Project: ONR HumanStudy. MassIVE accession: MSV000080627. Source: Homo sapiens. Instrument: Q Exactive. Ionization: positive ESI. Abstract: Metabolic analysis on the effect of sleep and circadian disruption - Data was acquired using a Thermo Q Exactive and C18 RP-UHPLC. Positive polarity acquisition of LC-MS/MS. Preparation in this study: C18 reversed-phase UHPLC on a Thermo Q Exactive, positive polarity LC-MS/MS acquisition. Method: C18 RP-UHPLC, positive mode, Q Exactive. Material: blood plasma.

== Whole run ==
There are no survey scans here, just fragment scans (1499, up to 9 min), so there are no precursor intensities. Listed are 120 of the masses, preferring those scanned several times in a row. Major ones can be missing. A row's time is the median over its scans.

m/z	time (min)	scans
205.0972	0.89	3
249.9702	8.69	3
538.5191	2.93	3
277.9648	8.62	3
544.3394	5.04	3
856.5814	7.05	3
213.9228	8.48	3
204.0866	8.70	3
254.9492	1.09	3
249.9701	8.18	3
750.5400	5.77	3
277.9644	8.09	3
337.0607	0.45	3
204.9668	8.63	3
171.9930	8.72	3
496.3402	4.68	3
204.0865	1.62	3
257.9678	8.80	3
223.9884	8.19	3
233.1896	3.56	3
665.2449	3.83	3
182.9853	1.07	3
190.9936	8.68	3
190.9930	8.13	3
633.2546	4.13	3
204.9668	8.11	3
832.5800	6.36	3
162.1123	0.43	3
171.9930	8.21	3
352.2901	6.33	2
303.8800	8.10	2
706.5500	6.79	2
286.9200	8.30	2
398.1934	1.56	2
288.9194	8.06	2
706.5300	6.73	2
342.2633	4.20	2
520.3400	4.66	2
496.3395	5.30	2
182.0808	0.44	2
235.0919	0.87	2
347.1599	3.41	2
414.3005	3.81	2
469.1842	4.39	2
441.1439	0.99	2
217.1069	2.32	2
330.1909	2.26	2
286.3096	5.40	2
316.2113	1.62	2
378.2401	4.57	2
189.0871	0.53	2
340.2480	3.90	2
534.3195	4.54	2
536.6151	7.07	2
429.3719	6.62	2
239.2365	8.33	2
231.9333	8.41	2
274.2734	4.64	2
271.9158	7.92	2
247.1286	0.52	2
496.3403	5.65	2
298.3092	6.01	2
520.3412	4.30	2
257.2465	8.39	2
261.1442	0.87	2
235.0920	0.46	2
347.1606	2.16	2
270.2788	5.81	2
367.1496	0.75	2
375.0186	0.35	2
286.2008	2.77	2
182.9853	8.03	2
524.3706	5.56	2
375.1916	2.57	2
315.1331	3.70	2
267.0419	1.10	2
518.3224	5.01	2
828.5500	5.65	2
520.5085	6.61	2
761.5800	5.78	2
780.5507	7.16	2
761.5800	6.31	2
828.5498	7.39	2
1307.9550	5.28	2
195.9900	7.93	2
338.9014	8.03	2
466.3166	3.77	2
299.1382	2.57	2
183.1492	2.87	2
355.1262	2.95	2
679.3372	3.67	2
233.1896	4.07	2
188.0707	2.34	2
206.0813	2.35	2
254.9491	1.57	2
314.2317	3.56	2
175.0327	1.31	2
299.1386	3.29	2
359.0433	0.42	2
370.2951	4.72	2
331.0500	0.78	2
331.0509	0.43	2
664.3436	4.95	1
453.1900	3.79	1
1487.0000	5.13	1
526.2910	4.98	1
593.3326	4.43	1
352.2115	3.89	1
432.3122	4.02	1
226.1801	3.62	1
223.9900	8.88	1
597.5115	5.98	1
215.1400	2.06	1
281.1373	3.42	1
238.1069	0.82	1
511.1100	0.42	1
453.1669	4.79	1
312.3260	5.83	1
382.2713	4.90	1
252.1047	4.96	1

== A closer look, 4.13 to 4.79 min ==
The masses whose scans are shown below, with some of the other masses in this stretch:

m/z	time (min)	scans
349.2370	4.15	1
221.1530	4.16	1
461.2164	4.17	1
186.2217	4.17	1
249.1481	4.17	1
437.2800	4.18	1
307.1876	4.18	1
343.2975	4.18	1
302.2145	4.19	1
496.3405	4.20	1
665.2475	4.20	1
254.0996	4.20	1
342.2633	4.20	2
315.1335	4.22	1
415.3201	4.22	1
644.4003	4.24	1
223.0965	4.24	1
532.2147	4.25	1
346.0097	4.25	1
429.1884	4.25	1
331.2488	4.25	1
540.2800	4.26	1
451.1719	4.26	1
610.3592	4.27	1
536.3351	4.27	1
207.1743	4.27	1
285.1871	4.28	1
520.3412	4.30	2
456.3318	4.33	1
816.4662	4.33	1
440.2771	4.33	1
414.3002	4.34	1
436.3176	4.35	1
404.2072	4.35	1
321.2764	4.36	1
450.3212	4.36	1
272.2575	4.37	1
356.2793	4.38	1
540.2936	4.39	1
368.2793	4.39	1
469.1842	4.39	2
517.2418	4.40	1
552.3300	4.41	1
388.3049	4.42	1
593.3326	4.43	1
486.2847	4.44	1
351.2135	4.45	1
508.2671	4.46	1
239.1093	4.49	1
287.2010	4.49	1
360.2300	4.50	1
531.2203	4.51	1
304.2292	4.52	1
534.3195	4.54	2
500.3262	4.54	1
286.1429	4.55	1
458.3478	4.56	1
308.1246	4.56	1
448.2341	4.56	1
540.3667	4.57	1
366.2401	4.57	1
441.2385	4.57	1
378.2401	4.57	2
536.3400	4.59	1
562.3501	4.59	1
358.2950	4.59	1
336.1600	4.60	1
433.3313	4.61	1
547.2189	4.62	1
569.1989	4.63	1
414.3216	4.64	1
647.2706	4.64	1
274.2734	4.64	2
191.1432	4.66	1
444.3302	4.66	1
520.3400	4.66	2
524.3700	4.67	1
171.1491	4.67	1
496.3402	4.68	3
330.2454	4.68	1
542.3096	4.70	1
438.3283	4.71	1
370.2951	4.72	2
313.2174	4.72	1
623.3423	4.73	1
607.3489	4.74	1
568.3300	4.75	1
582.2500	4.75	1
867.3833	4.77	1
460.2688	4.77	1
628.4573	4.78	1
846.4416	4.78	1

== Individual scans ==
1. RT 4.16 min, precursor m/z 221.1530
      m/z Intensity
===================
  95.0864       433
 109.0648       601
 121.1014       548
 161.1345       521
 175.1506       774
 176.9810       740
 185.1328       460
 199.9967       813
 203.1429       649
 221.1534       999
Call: Mass differences fit H2O to 203.1429, 2 H2O to 185.1328. Fragments with one fitting formula: 121.1014 C9H13+, 95.0864 C7H11+.

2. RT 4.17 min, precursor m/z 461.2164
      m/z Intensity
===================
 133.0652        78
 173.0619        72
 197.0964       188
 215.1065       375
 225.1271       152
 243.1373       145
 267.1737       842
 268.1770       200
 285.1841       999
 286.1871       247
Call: Mass differences fit C6H8O6 to 285.1841. Fragment formulas: 285.1841 C19H25O2+, 267.1737 C19H23O+, 215.1065 C14H15O2+. C25H33O8+; most likely C25H32O8 as [M+H]+. No structure assigned. Confidence 0.85.

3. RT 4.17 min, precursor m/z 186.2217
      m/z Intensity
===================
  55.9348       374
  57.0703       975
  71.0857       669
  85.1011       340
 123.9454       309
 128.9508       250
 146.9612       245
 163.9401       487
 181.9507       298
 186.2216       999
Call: Fragment formulas: 71.0857 C5H11+, 57.0703 C4H9+. The ion is C12H28N+. Some main peaks are unassigned, so the spectrum may be mixed.

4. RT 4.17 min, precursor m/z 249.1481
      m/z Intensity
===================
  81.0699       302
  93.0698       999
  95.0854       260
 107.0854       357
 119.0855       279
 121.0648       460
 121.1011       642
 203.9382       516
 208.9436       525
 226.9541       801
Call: Fragments: 121.1011 C9H13+, 121.0648 C8H9O+, 93.0698 C7H9+. C15H21O3+; most likely C15H20O3 as [M+H]+. No structure assigned. Confidence 0.72.

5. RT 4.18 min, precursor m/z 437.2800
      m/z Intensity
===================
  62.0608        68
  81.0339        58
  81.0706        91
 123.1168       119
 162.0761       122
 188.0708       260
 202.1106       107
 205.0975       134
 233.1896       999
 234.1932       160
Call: Fragments with one fitting formula: 123.1168 C9H15+, 81.0706 C6H9+, 81.0339 C5H5O+, 62.0608 C2H8NO+.

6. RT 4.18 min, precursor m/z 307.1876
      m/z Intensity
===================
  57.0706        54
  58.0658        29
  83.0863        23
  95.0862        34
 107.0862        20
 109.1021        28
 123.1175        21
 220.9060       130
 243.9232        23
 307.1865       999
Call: Fragments with one fitting formula: 109.1021 C8H13+, 95.0862 C7H11+, 83.0863 C6H11+, 58.0658 C3H8N+, 57.0706 C4H9+.

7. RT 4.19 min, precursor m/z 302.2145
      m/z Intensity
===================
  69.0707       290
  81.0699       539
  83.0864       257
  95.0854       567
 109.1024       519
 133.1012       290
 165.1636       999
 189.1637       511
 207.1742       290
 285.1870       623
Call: Mass differences fit NH3 to 285.1870. Peaks explained: 285.1870 C16H29O2S+, 165.1636 C12H21+, 95.0854 C7H11+. Best ion formula, uncertain: C16H32NO2S+. Confidence 0.81.

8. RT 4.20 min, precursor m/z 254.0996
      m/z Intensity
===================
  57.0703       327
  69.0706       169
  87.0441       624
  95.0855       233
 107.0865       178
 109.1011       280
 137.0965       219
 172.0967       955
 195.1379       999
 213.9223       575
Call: Peaks explained: 172.0967 C8H14NO3+, 137.0965 C9H13O+, 109.1011 C8H13+, 95.0855 C7H11+, 87.0441 C4H7O2+, 57.0703 C4H9+. Best ion formula, uncertain: C10H17NNaO5+. Confidence 0.82. Likely class: Carboxylic acids and derivatives.

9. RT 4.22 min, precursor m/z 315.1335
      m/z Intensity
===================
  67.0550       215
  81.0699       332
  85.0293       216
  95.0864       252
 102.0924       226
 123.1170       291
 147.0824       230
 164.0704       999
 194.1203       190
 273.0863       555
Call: Mass differences fit C3H6 to 273.0863. Assigned ions: 273.0863 C14H13N2O4+, 164.0704 C9H10NO2+, 123.1170 C9H15+, 95.0864 C7H11+, 85.0293 C4H5O2+, 81.0699 C6H9+. C17H19N2O4+; most likely C17H18N2O4 as [M+H]+. No structure assigned. Confidence 0.76.

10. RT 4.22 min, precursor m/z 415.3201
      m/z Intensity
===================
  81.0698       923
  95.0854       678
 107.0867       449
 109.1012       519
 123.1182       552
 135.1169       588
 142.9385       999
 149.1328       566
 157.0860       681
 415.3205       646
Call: The ion is C27H43O3+.

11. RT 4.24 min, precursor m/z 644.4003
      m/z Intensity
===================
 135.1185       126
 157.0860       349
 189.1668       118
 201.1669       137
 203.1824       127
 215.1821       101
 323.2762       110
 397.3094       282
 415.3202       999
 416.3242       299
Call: Best ion formula, uncertain: C33H58NO11+. Another ion of the same compound would help confirm this. Confidence 0.68.

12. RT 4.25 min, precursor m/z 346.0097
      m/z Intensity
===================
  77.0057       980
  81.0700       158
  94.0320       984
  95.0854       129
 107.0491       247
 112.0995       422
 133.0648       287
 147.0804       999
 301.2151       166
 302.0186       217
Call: Reads as iron adduct ion (FeC10H14N2O8+). A better scan would help confirm this. Confidence 0.65.

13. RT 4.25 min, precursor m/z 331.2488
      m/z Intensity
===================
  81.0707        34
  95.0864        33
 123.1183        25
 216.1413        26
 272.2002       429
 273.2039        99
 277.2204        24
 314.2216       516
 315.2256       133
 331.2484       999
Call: Best ion formula, uncertain: C18H35O5+. A better scan would help confirm this.

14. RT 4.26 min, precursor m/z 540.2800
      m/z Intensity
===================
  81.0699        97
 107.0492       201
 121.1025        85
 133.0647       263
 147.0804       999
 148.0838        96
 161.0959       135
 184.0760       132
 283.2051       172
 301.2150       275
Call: Fragments with one fitting formula: 81.0699 C6H9+.

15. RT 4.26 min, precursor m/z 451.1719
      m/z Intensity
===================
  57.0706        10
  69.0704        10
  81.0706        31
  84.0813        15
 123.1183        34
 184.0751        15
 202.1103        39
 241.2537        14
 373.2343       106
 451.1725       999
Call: Fragments with one fitting formula: 84.0813 C5H10N+, 81.0706 C6H9+, 69.0704 C5H9+, 57.0706 C4H9+.

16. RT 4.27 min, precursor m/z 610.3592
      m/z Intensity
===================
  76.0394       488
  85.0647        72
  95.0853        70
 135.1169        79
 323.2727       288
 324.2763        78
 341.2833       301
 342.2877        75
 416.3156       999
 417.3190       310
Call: Fragments: 416.3156 C26H42NO3+, 341.2833 C24H37O+, 323.2727 C24H35+, 76.0394 C2H6NO2+. [M+H]+ of C32H51NO10; a weak lead is CC(CCC(=O)NCC(=O)O)C1CCC2C3CCC4CC(OC5OC(C(=O)O)C(O)C(O)C5O)CCC4(C)C3CCC12C or something close to it. Confidence 0.52. Likely class: Steroids and steroid derivatives.
Chance of each structure for C32H51NO10 [M+H]+: CC(CCC(=O)NCC(=O)O)C1CCC2C3CCC4CC(OC5OC(C(=O)O)C(O)C(O)C5O)CCC4(C)C3CCC12C, p=33%; CC(CCC(=O)NCC(=O)O)C1CCC2C3CCC4CC(OC(=O)C(O)C(O)C(O)C(O)C=O)CCC4(C)C3CCC12C (in silico), p=4%; something else, p=63%

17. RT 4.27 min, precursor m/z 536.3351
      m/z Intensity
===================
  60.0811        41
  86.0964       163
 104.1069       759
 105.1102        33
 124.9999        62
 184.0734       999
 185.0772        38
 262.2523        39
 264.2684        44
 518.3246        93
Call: Tentatively the lipid LPC 18:2;O (C26H50NO8P, [M+H]+). Confidence 0.95.

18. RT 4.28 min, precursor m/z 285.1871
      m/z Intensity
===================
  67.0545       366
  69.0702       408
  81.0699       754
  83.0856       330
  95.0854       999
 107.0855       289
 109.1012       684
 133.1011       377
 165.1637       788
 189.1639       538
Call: Fragments with one fitting formula: 165.1637 C12H21+, 109.1012 C8H13+, 95.0854 C7H11+, 81.0699 C6H9+, 69.0702 C5H9+.

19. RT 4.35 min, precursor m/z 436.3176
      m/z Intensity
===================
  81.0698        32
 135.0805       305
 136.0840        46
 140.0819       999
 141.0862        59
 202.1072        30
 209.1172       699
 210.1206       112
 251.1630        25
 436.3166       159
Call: Ranked ion formulas (unconfirmed): C24H42N3O4+, score 0.30.

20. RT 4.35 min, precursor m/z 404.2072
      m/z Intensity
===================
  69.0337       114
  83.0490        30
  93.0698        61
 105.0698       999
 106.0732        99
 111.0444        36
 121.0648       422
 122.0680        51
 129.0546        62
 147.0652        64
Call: Peaks explained: 147.0652 C6H11O4+, 121.0648 C8H9O+, 105.0698 C8H9+, 69.0337 C4H5O+. C22H30NO6+; most likely C22H26O6 as [M+NH4]+. No structure assigned. Confidence 0.97.
Chance of each structure for C22H26O6 [M+NH4]+: Cc1ccc(C2OC3COC(c4ccc(C)cc4)OC3C(C(O)CO)O2)cc1, p=47%; Cc1ccc(C2OCC(C(O)C(O)C3COC(c4ccc(C)cc4)O3)O2)cc1, p=9%; Cc1ccccc1C1OC2COC(c3ccccc3C)OC2C(C(O)CO)O1, p=4%; Cc1ccc(C2OCC(C3OC(c4ccc(C)cc4)OC3C(O)CO)O2)cc1, p=3%; something else, p=37%

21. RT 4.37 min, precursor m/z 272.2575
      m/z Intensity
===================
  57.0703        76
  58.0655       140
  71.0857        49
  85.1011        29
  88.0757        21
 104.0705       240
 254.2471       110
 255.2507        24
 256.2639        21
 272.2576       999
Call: Mass differences fit H2O to 254.2471. Peaks explained: 254.2471 C16H32NO+, 104.0705 C4H10NO2+, 85.1011 C6H13+, 71.0857 C5H11+, 58.0655 C3H8N+, 57.0703 C4H9+. [M+H]+ of C16H33NO2; a weak lead is 2-(Dodecyldimethylammonio)acetate, CCCCCCCCCCCC[N+](C)(C)CC(=O)[O-] or something close to it. Confidence 0.70.

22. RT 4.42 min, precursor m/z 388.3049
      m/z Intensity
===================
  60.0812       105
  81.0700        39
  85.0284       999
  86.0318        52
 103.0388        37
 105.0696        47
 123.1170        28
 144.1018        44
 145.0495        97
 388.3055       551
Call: Fragment formulas: 85.0284 C4H5O2+, 60.0812 C3H10N+. Fragments are those of a acylcarnitine. Mass fits CAR 14:0;O, C21H41NO5, as [M+H]+.

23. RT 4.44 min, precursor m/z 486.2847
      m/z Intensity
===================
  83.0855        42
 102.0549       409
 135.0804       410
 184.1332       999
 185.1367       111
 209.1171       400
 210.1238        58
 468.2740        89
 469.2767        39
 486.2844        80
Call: Peaks explained: 468.2740 C28H38NO5+, 209.1171 C12H17O3+, 184.1332 C10H18NO2+, 135.0804 C9H11O+, 102.0549 C4H8NO2+, 83.0855 C6H11+. Best ion formula, uncertain: C28H40NO6+. Confidence 0.62.

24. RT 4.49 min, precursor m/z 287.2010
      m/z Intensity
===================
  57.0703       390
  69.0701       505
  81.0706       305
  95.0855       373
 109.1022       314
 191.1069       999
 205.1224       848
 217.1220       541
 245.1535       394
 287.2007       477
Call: Mass differences fit C3H6 to 245.1535. Assigned ions: 217.1220 C14H17O2+, 205.1224 C13H17O2+, 191.1069 C12H15O2+, 69.0701 C5H9+. Best ion formula, uncertain: C19H27O2+. Confidence 0.80.
Chance of each structure for C19H26O2 [M+H]+: Cannabichromevarin, CCCc1cc(O)c2c(c1)OC(C)(CCC=C(C)C)C=C2, p=11%; C=C(C)C1CCC2(C)CC1c1c(O)cc(CCC)cc1O2, p=5%; C=C(C)C1CCC2CC1c1c(O)cc(CCCC)cc1O2, p=5%; Cannabidivarin, C=C(C)C1CCC(C)=CC1c1c(O)cc(CCC)cc1O, p=5%; CCCc1cc2c3c(c1)OC(C)(C)C1CCC(C)(CC31)O2, p=5%; something else, p=69%

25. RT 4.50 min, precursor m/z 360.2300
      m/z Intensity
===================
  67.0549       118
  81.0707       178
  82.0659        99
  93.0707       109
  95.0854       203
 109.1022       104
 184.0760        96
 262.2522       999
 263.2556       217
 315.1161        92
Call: Mass differences fit H3PO4 to 262.2522. Fragment formulas: 262.2522 C18H32N+, 95.0854 C7H11+, 81.0707 C6H9+. Best ion formula, uncertain: C18H35NO4P+. Confidence 0.54.

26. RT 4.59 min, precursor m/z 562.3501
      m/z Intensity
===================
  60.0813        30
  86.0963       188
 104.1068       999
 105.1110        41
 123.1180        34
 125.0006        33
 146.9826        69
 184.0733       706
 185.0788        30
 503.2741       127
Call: [M+Na]+ of C26H54NO8P; a weak lead is CCCCCCCCCCCCCCCCCC(=O)OCC(COP(=O)([O-])OCC[N+](C)(C)C)OO or something close to it. Confidence 0.51. Likely class: Glycerophospholipids. Another ion of the same compound would help confirm this.

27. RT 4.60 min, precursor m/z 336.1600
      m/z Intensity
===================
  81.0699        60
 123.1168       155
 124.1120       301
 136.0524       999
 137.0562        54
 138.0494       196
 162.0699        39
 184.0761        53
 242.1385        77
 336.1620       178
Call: Fragments with one fitting formula: 124.1120 C8H14N+, 123.1168 C9H15+, 81.0699 C6H9+.

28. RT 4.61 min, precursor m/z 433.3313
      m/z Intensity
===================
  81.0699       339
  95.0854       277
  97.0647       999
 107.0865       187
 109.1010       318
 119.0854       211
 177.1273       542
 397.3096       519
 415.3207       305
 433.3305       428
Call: Assigned product ions: 397.3096 C27H41O2+, 177.1273 C12H17O+, 97.0647 C6H9O+, 81.0699 C6H9+. The ion is C27H45O4+. Confidence 0.99.

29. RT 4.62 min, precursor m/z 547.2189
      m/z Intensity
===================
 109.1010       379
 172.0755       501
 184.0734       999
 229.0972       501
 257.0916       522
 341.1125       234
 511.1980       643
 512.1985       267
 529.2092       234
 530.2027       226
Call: Mass differences fit H2O to 529.2092, 2 H2O to 511.1980. Fragments with one fitting formula: 109.1010 C8H13+.

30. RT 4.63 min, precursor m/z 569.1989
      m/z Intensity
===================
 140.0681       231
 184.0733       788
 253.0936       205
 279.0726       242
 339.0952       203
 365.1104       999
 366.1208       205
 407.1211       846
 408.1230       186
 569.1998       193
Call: Mass differences fit C8H13NO5 to 366.1208.

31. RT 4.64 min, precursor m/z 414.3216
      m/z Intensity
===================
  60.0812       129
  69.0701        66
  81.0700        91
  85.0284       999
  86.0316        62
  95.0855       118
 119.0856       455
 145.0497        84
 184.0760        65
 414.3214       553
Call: Fragments: 119.0856 C9H11+, 85.0284 C4H5O2+, 60.0812 C3H10N+. CAR 16:1;O, C23H43NO5, [M+H]+; acylcarnitine by its class-specific fragments.

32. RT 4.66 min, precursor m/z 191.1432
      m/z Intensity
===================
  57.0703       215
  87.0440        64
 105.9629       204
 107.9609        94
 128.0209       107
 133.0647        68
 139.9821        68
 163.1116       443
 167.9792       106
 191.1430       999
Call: Mass differences fit C2H4 to 163.1116. The ion is C13H19O+. A better scan would help confirm this.

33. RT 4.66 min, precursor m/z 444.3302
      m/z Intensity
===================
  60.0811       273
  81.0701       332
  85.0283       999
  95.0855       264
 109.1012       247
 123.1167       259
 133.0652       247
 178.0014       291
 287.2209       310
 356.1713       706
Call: Fragment formulas: 287.2209 C16H31O4+, 123.1167 C9H15+, 95.0855 C7H11+, 85.0283 C4H5O2+, 81.0701 C6H9+, 60.0811 C3H10N+. Lipid: CAR 17:1;O2 (C24H45NO6, [M+H]+).

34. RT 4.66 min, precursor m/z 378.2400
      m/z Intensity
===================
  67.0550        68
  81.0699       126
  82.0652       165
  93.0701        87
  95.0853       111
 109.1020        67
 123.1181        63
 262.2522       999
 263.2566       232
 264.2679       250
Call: Assigned ions: 109.1020 C8H13+, 95.0853 C7H11+, 93.0701 C7H9+, 82.0652 C5H8N+, 81.0699 C6H9+, 67.0550 C5H7+. The ion is C18H37NO5P+.

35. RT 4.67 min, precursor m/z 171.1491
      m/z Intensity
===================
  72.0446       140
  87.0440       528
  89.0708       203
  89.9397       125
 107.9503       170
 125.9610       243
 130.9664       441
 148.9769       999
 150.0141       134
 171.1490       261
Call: Assigned ions: 89.0708 C3H9N2O+, 72.0446 C3H6NO+. Best ion formula, uncertain: C9H19N2O+. Some main peaks are unassigned, so the spectrum may be mixed.

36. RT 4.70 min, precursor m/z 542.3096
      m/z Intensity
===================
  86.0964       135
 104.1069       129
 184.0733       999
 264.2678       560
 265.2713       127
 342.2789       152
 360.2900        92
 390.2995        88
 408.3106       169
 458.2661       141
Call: Best ion formula, uncertain: C24H49NO10P+. A better scan would help confirm this. Confidence 0.71.

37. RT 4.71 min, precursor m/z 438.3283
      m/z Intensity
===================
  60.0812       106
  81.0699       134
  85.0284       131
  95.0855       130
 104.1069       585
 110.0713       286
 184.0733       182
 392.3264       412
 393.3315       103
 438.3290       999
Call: Fragments with one fitting formula: 104.1069 C5H14NO+, 95.0855 C7H11+, 85.0284 C4H5O2+, 81.0699 C6H9+, 60.0812 C3H10N+.

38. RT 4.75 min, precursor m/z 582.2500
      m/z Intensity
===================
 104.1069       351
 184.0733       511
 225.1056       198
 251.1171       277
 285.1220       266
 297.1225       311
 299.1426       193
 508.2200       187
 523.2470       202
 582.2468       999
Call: Fragments with one fitting formula: 104.1069 C5H14NO+.

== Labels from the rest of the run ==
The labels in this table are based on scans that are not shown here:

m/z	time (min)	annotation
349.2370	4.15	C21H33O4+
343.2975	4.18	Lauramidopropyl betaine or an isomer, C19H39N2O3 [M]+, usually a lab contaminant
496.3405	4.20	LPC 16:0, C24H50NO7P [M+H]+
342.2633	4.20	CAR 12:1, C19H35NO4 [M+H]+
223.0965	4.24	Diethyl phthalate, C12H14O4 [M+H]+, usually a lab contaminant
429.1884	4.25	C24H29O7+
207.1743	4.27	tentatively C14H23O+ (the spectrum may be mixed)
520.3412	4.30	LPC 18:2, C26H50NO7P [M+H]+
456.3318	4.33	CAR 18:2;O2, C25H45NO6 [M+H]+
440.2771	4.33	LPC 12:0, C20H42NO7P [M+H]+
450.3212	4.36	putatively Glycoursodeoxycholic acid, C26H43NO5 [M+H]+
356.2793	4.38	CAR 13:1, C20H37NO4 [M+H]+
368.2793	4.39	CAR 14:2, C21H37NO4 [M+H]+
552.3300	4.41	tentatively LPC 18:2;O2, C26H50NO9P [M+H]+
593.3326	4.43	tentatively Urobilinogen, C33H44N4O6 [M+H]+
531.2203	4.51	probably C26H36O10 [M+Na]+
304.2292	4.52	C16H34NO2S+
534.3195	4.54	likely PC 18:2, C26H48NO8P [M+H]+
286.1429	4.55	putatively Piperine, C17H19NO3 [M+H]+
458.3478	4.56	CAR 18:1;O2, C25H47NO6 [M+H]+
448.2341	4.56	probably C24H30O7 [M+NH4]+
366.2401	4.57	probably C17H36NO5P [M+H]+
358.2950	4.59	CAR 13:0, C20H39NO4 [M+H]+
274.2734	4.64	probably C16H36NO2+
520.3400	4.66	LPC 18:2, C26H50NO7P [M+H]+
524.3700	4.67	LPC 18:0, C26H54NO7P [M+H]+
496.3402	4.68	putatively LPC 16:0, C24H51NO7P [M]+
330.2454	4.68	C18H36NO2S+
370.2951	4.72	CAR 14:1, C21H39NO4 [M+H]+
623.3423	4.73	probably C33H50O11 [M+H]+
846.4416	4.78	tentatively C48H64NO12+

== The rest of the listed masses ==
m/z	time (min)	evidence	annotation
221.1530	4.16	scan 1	not assigned
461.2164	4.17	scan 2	probably C25H32O8 [M+H]+
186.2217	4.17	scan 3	probably C12H28N+ (the spectrum may be mixed)
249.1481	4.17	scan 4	probably C15H20O3 [M+H]+
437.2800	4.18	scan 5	not assigned
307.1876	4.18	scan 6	not assigned
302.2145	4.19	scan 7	tentatively C16H32NO2S+
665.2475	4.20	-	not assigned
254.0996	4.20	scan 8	tentatively C10H17NNaO5+
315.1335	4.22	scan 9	probably C17H18N2O4 [M+H]+
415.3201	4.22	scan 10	probably C27H43O3+
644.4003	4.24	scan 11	tentatively C33H58NO11+
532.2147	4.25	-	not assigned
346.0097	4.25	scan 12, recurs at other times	probably an iron adduct ion (perhaps background, or a peak's tail)
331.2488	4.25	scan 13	tentatively C18H35O5+
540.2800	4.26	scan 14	not assigned
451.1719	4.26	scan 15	not assigned
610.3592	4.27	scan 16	tentatively CC(CCC(=O)NCC(=O)O)C1CCC2C3CCC4CC(OC5OC(C(=O)O)C(O)C(O)C5O)CCC4(C)C3CCC12C or an isomer, C32H51NO10 [M+H]+
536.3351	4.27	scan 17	tentatively LPC 18:2;O, C26H50NO8P [M+H]+
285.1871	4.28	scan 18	not assigned
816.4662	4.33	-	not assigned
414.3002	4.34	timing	probably [M+H-2H2O]+ of the molecule that gives 450.3212 (putatively Glycoursodeoxycholic acid)
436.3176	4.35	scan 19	not assigned
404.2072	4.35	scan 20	probably C22H26O6 [M+NH4]+
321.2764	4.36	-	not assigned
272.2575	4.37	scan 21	tentatively 2-(Dodecyldimethylammonio)acetate or an isomer, C16H33NO2 [M+H]+, usually a lab contaminant
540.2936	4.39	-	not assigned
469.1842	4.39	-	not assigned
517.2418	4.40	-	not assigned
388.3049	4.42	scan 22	CAR 14:0;O, C21H41NO5 [M+H]+
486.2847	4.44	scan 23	tentatively C28H40NO6+
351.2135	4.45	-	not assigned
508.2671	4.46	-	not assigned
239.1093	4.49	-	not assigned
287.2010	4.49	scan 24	tentatively C19H27O2+
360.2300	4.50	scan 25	tentatively C18H35NO4P+
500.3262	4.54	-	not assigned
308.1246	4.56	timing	probably [M+Na]+ of the molecule that gives 286.1429 (putatively Piperine)
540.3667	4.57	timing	probably [M+H]+ of the molecule that gives 562.3501 (C26H54NO8P)
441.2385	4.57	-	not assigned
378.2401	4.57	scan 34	probably C18H37NO5P+
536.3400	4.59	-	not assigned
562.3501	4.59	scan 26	tentatively CCCCCCCCCCCCCCCCCC(=O)OCC(COP(=O)([O-])OCC[N+](C)(C)C)OO or an isomer, C26H54NO8P [M+Na]+
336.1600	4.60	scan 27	not assigned
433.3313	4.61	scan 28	C27H45O4+
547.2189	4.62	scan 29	not assigned
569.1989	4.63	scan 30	not assigned
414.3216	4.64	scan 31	CAR 16:1;O, C23H43NO5 [M+H]+
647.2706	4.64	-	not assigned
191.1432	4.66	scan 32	probably C13H19O+
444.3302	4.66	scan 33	CAR 17:1;O2, C24H45NO6 [M+H]+
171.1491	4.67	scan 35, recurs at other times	tentatively C9H19N2O+ (the spectrum may be mixed) (perhaps background, or a peak's tail)
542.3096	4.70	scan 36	tentatively C24H49NO10P+
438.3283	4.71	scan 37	not assigned
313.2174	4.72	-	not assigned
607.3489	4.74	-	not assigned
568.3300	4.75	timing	probably [M+2Na-H]+ of the molecule that gives 524.3700 (LPC 18:0)
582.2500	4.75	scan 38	not assigned
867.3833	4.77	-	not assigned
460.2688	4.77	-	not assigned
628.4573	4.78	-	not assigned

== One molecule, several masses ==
- At 4.36 min, 2 masses probably come from one molecule, putatively Glycoursodeoxycholic acid (C26H43NO5): 450.3212 [M+H]+ and 414.3002 [M+H-2H2O]+.
- At 4.55 min, 2 masses probably come from one molecule, putatively Piperine (C17H19NO3): 286.1429 [M+H]+ and 308.1246 [M+Na]+.
- At 4.59 min, 2 masses probably come from one molecule, tentatively CCCCCCCCCCCCCCCCCC(=O)OCC(COP(=O)([O-])OCC[N+](C)(C)C)OO or an isomer (C26H54NO8P): 562.3501 [M+Na]+ and 540.3667 [M+H]+.
- At 4.67 min, 2 masses probably come from one molecule, LPC 18:0 (C26H54NO7P): 524.3700 [M+H]+ and 568.3300 [M+2Na-H]+.